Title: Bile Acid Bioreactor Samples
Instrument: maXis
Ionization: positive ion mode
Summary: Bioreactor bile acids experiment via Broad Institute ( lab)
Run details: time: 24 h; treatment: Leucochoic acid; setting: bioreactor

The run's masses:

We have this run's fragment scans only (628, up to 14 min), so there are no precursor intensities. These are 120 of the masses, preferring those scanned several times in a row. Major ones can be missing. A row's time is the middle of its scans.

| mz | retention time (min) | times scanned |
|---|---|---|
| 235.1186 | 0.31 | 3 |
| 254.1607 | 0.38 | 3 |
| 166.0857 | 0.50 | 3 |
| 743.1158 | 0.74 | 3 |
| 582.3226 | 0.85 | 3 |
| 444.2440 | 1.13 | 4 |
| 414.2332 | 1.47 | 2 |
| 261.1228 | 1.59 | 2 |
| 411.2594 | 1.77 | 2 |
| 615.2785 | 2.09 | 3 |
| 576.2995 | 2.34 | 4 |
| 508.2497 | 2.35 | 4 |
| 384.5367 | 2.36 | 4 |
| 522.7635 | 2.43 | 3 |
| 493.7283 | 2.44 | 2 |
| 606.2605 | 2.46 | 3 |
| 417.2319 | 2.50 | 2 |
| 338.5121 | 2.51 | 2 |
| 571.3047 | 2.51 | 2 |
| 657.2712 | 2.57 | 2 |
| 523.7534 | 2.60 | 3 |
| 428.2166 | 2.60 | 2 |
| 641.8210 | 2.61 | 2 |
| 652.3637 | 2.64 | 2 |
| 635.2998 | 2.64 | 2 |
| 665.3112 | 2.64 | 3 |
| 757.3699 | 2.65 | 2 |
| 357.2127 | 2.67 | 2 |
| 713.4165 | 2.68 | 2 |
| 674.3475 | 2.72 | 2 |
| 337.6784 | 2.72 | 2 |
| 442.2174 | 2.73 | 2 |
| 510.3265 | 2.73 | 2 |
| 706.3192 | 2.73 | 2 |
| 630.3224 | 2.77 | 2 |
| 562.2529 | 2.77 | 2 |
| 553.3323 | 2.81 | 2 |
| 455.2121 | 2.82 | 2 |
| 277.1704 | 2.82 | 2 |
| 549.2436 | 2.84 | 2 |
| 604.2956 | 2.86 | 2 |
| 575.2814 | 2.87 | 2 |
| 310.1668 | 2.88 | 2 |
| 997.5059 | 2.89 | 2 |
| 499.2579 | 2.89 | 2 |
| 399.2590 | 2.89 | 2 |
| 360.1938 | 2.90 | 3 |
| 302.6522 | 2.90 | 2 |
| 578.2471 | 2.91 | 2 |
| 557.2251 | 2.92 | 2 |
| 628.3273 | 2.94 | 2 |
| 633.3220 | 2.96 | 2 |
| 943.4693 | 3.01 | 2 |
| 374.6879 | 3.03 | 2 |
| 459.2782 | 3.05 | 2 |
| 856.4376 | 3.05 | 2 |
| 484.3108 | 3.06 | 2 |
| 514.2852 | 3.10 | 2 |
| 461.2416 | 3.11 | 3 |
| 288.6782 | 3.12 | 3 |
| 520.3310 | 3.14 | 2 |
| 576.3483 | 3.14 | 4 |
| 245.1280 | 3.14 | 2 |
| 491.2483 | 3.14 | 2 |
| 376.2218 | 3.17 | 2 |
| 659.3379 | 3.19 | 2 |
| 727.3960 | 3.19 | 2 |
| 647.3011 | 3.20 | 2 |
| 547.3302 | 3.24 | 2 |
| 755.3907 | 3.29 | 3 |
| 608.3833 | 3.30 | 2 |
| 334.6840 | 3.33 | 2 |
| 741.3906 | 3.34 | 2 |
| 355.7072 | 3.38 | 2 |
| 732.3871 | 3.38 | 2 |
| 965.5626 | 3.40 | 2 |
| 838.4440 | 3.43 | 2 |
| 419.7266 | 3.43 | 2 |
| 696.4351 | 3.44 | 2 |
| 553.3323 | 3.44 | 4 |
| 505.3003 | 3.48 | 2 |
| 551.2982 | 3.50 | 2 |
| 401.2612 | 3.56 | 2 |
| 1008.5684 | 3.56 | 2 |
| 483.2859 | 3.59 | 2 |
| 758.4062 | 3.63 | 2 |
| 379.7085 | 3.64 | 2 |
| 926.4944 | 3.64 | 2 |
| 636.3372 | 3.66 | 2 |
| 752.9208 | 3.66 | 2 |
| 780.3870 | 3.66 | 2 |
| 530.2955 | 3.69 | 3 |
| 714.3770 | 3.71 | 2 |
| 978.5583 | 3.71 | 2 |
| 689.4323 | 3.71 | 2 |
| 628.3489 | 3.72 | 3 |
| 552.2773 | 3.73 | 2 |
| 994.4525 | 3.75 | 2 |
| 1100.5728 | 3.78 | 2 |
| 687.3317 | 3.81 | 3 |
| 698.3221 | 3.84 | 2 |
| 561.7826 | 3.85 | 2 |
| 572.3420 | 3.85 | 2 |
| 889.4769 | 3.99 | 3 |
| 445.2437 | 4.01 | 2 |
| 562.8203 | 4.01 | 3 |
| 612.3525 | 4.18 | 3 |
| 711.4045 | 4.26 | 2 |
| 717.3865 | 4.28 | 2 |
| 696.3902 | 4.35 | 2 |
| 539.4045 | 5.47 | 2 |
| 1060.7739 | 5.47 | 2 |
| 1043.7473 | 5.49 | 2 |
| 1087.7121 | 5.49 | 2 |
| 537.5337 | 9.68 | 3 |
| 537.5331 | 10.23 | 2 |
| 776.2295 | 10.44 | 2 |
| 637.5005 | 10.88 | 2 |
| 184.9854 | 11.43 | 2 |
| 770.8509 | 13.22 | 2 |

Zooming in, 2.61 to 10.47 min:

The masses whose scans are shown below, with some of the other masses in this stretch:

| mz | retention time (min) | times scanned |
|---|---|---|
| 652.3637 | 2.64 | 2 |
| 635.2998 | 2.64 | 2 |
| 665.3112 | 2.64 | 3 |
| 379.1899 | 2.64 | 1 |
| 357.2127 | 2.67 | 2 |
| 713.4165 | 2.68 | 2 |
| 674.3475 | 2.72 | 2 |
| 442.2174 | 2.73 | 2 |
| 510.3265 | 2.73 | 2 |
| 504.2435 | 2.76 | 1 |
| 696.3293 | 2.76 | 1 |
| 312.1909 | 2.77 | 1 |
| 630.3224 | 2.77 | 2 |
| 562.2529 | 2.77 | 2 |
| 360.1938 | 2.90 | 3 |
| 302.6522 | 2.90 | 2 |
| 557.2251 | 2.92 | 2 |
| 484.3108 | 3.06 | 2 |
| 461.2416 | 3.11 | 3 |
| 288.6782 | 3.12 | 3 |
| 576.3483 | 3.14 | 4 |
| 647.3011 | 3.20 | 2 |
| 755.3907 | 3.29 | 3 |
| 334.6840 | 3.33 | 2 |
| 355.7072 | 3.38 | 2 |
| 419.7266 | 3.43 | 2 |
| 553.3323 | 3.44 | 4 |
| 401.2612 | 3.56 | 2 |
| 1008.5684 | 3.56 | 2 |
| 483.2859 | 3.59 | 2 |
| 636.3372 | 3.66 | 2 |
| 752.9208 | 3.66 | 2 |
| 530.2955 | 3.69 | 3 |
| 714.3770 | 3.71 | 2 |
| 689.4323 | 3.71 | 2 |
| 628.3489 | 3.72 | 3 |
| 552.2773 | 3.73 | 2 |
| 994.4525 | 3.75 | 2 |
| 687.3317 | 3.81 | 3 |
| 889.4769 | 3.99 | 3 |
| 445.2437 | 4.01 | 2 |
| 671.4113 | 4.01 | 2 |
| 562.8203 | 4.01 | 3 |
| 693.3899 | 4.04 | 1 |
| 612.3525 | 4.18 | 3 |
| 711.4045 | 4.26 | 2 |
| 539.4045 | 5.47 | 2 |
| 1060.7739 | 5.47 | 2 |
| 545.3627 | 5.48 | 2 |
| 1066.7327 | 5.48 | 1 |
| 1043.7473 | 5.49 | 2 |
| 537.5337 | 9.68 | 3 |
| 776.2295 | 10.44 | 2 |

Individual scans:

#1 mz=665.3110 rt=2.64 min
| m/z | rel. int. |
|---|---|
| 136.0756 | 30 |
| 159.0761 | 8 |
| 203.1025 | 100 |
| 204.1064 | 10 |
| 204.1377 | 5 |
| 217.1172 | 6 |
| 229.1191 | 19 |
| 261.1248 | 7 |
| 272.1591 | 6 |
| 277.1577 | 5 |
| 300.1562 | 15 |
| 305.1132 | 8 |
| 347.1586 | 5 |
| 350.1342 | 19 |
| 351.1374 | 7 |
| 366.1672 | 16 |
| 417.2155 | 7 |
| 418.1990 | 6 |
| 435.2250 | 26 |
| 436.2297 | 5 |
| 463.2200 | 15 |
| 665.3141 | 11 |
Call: Likely formula C30H44N6O11 ([M+H]+, ion C30H45N6O11+). Confidence 0.77.
Peak formulas, by exact mass: 136.0756: C8H10NO+; 159.0761: C6H11N2O3+; 204.1377: C13H18NO+; 665.3141: precursor

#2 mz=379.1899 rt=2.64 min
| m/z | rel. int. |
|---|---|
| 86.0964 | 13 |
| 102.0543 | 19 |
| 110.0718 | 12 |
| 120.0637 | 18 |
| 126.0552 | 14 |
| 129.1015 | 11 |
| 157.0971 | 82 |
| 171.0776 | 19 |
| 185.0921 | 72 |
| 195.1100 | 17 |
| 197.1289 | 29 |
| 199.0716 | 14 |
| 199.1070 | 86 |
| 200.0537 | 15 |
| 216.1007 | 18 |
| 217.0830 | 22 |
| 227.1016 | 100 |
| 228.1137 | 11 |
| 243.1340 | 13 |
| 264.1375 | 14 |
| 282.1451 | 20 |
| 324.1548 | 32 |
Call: Small ions: 120.0637 C4H10NO3+, 102.0543 C4H8NO2+, 86.0964 C5H12N+. No formula scored well. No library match.

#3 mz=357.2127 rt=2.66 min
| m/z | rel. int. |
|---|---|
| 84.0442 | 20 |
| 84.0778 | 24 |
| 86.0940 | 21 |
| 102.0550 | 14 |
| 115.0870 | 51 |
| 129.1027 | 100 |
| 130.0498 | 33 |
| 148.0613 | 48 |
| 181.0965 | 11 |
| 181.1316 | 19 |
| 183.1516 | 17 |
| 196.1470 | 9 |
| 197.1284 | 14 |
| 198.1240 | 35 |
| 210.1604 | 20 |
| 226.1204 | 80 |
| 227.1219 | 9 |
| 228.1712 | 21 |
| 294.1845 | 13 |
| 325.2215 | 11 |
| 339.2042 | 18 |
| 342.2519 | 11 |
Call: Likely formula C16H28N4O5 ([M+H]+, ion C16H29N4O5+). Confidence 0.89.
Structure candidates for C16H28N4O5 [M+H]+, most likely first: Pro-Gln-Ile, CCC(C)C(NC(=O)C(CCC(N)=O)NC(=O)C1CCCN1)C(=O)O 16%; not listed 84%
Peak formulas, by exact mass: 84.0442: C4H6NO+; 102.0550: C4H8NO2+; 115.0870: C5H11N2O+; 129.1027: C6H13N2O+; 130.0498: C5H8NO3+; 148.0613: C5H10NO4+; 181.0965: C9H13N2O2+; 181.1316: C10H17N2O+; 197.1284: C10H17N2O2+; 198.1240: C9H16N3O2+; 210.1604: C11H20N3O+; 228.1712: C11H22N3O2+; 339.2042: C16H27N4O4+ loss of H2O

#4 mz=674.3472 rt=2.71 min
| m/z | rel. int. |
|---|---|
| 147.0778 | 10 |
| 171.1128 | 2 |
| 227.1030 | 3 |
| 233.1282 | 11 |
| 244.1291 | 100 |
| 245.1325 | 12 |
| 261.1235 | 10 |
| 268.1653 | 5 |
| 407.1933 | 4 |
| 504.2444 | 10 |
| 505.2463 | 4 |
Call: [M+H]+ of C32H47N7O9; a weak lead is CC(N)C(=O)NC(C(=O)N1CCCC1C(=O)NC(Cc1ccc(O)cc1)C(=O)N1CCCC1C(=O)NC(CCC(N)=O)C(=O)O)C(C)C or something close to it. Confidence 0.50.
Peak formulas, by exact mass: 147.0778: C5H11N2O3+; 233.1282: C13H17N2O2+; 261.1235: C14H17N2O3+; 268.1653: C13H22N3O3+

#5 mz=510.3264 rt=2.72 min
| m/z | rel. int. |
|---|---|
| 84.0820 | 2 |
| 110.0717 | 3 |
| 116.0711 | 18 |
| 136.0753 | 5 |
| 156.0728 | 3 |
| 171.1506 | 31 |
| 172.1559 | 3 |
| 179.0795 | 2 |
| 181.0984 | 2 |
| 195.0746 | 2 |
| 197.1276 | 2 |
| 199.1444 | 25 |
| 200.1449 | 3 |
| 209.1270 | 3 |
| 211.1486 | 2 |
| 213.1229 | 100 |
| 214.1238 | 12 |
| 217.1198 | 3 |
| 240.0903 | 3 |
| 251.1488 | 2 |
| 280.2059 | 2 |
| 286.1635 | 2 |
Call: Likely CC(C)C(N)C(=O)NC(C(=O)NC(C(=O)N1CCCC1C(=O)N1CCCC1C(=O)O)C(C)C)C(C)C or a close isomer (C25H43N5O6, [M+H]+). Confidence 0.75. Class: Polypeptides.
Peak formulas, by exact mass: 116.0711: C5H10NO2+; 136.0753: C8H10NO+; 171.1506: C9H19N2O+; 199.1444: C10H19N2O2+; 213.1229: C10H17N2O3+

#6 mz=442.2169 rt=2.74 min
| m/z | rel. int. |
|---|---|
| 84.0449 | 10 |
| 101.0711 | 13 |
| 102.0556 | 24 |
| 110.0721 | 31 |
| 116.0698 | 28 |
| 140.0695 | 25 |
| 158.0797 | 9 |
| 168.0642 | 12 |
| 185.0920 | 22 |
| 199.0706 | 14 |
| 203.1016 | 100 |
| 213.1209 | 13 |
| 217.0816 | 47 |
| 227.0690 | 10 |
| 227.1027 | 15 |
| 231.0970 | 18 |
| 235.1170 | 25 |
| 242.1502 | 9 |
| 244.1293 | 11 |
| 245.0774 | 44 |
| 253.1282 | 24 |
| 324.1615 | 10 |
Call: Small ions: 116.0698 C5H10NO2+, 102.0556 C4H8NO2+, 101.0711 C4H9N2O+, 84.0449 C4H6NO+. No formula scored well. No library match.

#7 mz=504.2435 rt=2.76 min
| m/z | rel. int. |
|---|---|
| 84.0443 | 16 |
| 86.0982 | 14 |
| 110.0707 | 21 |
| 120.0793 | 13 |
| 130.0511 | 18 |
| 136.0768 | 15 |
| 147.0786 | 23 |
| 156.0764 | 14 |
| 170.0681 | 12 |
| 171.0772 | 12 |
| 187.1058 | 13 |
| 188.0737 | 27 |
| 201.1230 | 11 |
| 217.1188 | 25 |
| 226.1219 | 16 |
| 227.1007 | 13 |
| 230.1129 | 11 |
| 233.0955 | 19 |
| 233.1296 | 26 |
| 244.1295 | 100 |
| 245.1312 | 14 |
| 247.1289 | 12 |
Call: Small ions: 86.0982 C5H12N+. No formula scored well. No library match.

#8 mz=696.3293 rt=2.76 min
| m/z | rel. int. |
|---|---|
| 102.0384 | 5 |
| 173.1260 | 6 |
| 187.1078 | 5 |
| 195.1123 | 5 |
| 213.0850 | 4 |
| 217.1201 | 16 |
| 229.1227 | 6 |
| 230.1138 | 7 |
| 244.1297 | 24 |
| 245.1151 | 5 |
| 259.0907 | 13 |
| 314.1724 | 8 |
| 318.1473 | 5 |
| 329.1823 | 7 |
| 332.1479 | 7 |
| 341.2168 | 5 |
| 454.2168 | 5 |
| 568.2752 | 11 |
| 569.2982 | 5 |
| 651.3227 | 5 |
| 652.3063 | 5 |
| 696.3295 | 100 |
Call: Comes out with scan 4, and together they fit one molecule, C32H47N7O9, as [M+H]+ there and [M+Na]+ here. That would make the ion C32H47N7NaO9+.

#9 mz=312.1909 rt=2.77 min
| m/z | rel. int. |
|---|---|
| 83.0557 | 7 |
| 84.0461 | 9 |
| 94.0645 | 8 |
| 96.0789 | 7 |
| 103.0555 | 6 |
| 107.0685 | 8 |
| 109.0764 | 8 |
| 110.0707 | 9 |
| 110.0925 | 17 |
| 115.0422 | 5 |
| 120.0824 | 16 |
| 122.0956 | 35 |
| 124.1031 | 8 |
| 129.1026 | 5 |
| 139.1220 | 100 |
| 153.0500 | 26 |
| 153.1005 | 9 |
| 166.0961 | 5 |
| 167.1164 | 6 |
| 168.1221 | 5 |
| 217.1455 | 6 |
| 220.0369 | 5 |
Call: Small ions: 109.0764 C6H9N2+, 107.0685 C4H11O3+, 84.0461 C4H6NO+. Ranked ion formulas (unconfirmed): C15H26N3O4+ 0.16. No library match.

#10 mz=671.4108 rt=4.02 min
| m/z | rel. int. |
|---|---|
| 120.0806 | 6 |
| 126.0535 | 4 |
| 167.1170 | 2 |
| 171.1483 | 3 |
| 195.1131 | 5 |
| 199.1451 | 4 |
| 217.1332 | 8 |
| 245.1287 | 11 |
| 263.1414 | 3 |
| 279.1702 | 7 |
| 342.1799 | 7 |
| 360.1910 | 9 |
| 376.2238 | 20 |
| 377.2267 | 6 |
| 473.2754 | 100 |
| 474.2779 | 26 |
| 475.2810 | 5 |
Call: [M+H]+ of C35H54N6O7; a weak lead is CC(C)CC(NC(=O)C(Cc1ccccc1)NC(=O)C1CCCN1C(=O)C1CCCN1C(=O)C(NC(=O)C(N)C(C)C)C(C)C)C(=O)O or something close to it. Confidence 0.58. Class: Polypeptides.
Peak formulas, by exact mass: 120.0806: C8H10N+; 195.1131: C10H15N2O2+; 199.1451: C10H19N2O2+; 217.1332: C13H17N2O+; 245.1287: C14H17N2O2+; 279.1702: C15H23N2O3+

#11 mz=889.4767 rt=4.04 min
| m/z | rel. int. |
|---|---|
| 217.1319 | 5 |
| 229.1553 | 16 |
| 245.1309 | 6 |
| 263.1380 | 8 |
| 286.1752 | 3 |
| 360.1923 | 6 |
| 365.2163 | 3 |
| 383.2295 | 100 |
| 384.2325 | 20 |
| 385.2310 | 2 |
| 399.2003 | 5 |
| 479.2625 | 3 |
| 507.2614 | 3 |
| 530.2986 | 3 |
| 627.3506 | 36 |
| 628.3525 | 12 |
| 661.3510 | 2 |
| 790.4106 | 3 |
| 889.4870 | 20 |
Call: [M+H]+ of C46H64N8O10; a weak lead is CCC(C)C(NC(=O)C1CCCN1C(=O)CNC(=O)C1CCCN1C(=O)C(Cc1ccccc1)NC(=O)C1CCCN1C(=O)C(Cc1ccc(O)cc1)NC(=O)C(N)C(C)C)C(=O)O or something close to it. Confidence 0.51.
Structure candidates for C46H64N8O10 [M+H]+, most likely first: CCC(C)C(NC(=O)C1CCCN1C(=O)CNC(=O)C1CCCN1C(=O)C(Cc1ccccc1)NC(=O)C1CCCN1C(=O)C(Cc1ccc(O)cc1)NC(=O)C(N)C(C)C)C(=O)O 38%; not listed 62%
Peak formulas, by exact mass: 229.1553: C11H21N2O3+; 889.4870: precursor

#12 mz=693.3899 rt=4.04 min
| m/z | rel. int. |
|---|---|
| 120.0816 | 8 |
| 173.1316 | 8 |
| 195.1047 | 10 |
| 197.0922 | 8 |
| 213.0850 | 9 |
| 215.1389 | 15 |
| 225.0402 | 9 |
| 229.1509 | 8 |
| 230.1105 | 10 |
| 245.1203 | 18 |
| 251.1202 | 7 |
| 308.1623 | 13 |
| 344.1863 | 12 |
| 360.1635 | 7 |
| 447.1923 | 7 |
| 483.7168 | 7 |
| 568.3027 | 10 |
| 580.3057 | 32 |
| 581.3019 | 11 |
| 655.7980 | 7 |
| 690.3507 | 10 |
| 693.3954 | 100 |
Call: Appears at about the same time as scan 10, and the two masses fit one molecule, C35H54N6O7, as [M+H]+ there and [M+Na]+ here. That would make the ion C35H54N6NaO7+.
Peak formulas, by exact mass: 120.0816: C8H10N+; 229.1509: C9H22N2NaO3+; 693.3954: precursor

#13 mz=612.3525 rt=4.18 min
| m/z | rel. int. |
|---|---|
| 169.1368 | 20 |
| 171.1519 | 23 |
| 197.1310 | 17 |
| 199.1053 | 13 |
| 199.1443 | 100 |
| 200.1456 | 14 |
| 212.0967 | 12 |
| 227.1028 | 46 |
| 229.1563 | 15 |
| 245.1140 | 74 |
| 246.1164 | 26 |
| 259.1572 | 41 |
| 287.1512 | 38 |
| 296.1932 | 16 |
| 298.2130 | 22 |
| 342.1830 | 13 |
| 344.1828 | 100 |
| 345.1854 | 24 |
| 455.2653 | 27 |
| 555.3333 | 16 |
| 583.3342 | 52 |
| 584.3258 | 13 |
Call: No formula scored well. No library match.

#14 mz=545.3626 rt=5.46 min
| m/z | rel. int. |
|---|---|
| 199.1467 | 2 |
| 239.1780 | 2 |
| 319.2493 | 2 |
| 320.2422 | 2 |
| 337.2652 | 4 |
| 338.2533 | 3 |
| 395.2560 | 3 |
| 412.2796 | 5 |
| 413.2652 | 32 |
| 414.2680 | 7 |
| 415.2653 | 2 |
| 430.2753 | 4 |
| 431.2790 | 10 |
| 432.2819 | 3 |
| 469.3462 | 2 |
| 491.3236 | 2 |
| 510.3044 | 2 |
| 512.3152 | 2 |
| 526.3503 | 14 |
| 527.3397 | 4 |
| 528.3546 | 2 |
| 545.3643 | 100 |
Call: Best ion formula, uncertain: C30H51NNaO6+. The selected precursor is its M+1 isotope peak. Confidence 0.54.

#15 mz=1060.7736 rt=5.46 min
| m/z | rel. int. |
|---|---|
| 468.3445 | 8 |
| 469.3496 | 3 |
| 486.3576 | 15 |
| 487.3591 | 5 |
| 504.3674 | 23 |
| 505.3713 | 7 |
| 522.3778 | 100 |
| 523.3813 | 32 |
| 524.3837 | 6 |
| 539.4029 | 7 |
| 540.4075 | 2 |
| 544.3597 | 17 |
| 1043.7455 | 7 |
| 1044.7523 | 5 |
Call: Composition C60H106N3O12+; not identified further. This ion alone may not settle the call. Much of the strong signal is not assigned to this ion.

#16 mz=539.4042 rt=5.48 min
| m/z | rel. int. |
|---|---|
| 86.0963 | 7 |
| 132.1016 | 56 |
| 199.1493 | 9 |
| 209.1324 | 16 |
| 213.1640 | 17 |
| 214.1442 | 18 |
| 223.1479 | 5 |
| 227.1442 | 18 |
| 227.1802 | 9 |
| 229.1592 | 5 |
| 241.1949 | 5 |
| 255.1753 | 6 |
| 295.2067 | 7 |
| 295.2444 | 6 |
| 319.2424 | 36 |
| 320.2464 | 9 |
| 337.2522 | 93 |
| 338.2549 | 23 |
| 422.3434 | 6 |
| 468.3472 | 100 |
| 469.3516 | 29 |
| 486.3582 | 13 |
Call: Likely Leucocholic acid, CC(C)CC(NC(=O)CCC(C)C1CCC2C3C(O)CC4CC(O)CCC4(C)C3CC(O)C12C)C(=O)O or a close isomer (C30H51NO6, [M+NH4]+). Confidence 0.82.
Peak formulas, by exact mass: 86.0963: C5H12N+; 132.1016: C6H14NO2+; 199.1493: C15H19+; 209.1324: C16H17+; 213.1640: C16H21+; 214.1442: C11H20NO3+; 223.1479: C17H19+; 227.1442: C16H19O+; 227.1802: C17H23+; 229.1592: C16H21O+; 241.1949: C18H25+; 255.1753: C18H23O+; 295.2067: C21H27O+; 295.2444: C22H31+; 337.2522: C19H33N2O3+; 468.3472: C30H46NO3+; 486.3582: C30H48NO4+ loss of 2 H2O + NH3

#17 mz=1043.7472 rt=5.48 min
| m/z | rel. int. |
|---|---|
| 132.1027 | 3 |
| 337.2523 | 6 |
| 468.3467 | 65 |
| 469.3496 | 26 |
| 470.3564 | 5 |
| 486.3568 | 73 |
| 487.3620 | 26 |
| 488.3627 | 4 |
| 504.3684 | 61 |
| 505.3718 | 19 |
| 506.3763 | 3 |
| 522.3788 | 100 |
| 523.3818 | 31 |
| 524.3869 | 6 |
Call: Comes out with scan 16, and together they fit one molecule, C30H51NO6, as [M+NH4]+ there and [2M+H]+ here. That would make the ion C60H103N2O12+.
Peak formulas, by exact mass: 337.2523: C24H33O+; 468.3467: C30H46NO3+; 486.3568: C30H48NO4+; 504.3684: C30H50NO5+

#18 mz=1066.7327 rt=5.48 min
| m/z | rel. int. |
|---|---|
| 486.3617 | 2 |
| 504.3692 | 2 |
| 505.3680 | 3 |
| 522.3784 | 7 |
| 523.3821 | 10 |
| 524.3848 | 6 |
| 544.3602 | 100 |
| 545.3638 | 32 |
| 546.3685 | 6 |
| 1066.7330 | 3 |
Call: Best ion formula, uncertain: C60H102N2NaO12+. The selected precursor is its M+1 isotope peak.

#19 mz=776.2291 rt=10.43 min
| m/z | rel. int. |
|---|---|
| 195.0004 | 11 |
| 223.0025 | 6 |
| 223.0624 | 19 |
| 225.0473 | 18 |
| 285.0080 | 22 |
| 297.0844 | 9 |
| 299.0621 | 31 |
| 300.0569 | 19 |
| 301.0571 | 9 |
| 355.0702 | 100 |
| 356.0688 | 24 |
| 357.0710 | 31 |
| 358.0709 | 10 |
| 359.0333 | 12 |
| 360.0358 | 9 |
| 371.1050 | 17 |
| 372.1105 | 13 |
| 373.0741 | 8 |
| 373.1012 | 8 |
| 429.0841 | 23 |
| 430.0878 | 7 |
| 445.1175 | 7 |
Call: Reads as siloxane background ion. Confidence 0.95.

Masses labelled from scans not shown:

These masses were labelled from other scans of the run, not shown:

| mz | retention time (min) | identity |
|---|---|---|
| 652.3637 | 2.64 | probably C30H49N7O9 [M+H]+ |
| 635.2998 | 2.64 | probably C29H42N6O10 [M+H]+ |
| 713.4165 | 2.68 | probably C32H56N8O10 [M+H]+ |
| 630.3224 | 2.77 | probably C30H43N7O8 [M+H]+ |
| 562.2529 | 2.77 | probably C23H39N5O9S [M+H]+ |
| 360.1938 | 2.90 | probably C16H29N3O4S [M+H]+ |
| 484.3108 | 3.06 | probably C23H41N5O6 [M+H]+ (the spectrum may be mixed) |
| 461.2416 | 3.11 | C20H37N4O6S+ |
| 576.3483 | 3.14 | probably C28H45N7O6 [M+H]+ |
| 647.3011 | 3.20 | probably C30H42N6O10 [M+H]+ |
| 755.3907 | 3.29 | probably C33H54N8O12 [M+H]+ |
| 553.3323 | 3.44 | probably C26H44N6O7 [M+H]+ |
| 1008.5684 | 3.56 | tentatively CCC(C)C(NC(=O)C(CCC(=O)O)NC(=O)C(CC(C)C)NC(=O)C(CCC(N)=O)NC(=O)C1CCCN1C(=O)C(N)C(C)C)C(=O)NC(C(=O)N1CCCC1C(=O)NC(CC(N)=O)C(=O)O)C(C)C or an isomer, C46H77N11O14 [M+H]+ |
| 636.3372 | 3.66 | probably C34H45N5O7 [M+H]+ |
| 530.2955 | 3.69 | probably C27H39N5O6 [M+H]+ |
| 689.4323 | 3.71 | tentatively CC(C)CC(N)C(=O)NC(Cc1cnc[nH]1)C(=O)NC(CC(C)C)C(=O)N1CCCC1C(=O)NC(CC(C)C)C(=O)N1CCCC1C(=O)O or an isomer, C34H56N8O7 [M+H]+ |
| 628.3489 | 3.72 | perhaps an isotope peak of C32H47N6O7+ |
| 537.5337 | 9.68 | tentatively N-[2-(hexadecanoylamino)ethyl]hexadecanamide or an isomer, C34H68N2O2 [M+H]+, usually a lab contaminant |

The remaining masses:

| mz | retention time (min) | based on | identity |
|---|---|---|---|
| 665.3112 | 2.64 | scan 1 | probably C30H44N6O11 [M+H]+ |
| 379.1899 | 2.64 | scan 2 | unassigned |
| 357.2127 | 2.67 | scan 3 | probably C16H28N4O5 [M+H]+ |
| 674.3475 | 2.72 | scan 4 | tentatively CC(N)C(=O)NC(C(=O)N1CCCC1C(=O)NC(Cc1ccc(O)cc1)C(=O)N1CCCC1C(=O)NC(CCC(N)=O)C(=O)O)C(C)C or an isomer, C32H47N7O9 [M+H]+ |
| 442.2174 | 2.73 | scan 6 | unassigned |
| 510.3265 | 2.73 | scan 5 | likely CC(C)C(N)C(=O)NC(C(=O)NC(C(=O)N1CCCC1C(=O)N1CCCC1C(=O)O)C(C)C)C(C)C or an isomer, C25H43N5O6 [M+H]+ |
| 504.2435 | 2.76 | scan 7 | unassigned |
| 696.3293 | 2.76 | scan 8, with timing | probably [M+Na]+ of the molecule that gives 674.3475 (C32H47N7O9) |
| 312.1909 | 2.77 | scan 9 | unassigned |
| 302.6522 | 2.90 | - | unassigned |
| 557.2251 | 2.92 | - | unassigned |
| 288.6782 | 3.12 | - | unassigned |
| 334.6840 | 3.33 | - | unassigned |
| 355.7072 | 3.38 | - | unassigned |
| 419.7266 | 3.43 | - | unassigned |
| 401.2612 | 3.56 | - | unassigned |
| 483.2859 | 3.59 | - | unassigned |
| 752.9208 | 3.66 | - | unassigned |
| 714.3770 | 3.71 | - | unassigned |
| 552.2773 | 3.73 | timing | probably [M+Na]+ of the molecule that gives 530.2955 (C27H39N5O6) |
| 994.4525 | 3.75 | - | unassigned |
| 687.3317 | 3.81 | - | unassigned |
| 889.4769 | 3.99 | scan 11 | tentatively CCC(C)C(NC(=O)C1CCCN1C(=O)CNC(=O)C1CCCN1C(=O)C(Cc1ccccc1)NC(=O)C1CCCN1C(=O)C(Cc1ccc(O)cc1)NC(=O)C(N)C(C)C)C(=O)O or an isomer, C46H64N8O10 [M+H]+ |
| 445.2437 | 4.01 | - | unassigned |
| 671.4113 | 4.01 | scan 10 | tentatively CC(C)CC(NC(=O)C(Cc1ccccc1)NC(=O)C1CCCN1C(=O)C1CCCN1C(=O)C(NC(=O)C(N)C(C)C)C(C)C)C(=O)O or an isomer, C35H54N6O7 [M+H]+ |
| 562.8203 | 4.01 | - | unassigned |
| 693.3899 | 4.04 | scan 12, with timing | probably [M+Na]+ of the molecule that gives 671.4113 (C35H54N6O7) |
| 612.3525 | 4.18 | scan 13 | unassigned |
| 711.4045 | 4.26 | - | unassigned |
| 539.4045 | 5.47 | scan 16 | likely Leucocholic acid or an isomer, C30H51NO6 [M+NH4]+ |
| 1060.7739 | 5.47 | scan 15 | probably C60H106N3O12+ (the spectrum may be mixed) |
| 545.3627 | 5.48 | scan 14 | perhaps an isotope peak of C30H51NNaO6+ |
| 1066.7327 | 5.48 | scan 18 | perhaps an isotope peak of C60H102N2NaO12+ |
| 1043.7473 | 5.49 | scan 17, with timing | probably [2M+H]+ of the molecule that gives 539.4045 (likely Leucocholic acid or an isomer) |
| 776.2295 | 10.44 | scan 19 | probably a siloxane background ion |

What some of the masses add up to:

- At 2.72 min, 2 masses probably come from one molecule, tentatively CC(N)C(=O)NC(C(=O)N1CCCC1C(=O)NC(Cc1ccc(O)cc1)C(=O)N1CCCC1C(=O)NC(CCC(N)=O)C(=O)O)C(C)C or an isomer (C32H47N7O9): 674.3475 [M+H]+ and 696.3293 [M+Na]+.
- At 3.69 min, 2 masses probably come from one molecule, C27H39N5O6: 530.2955 [M+H]+ and 552.2773 [M+Na]+.
- At 4.01 min, 2 masses probably come from one molecule, tentatively CC(C)CC(NC(=O)C(Cc1ccccc1)NC(=O)C1CCCN1C(=O)C1CCCN1C(=O)C(NC(=O)C(N)C(C)C)C(C)C)C(=O)O or an isomer (C35H54N6O7): 671.4113 [M+H]+ and 693.3899 [M+Na]+.
- At 5.47 min, 2 masses probably come from one molecule, likely Leucocholic acid or an isomer (C30H51NO6): 539.4045 [M+NH4]+ and 1043.7473 [2M+H]+.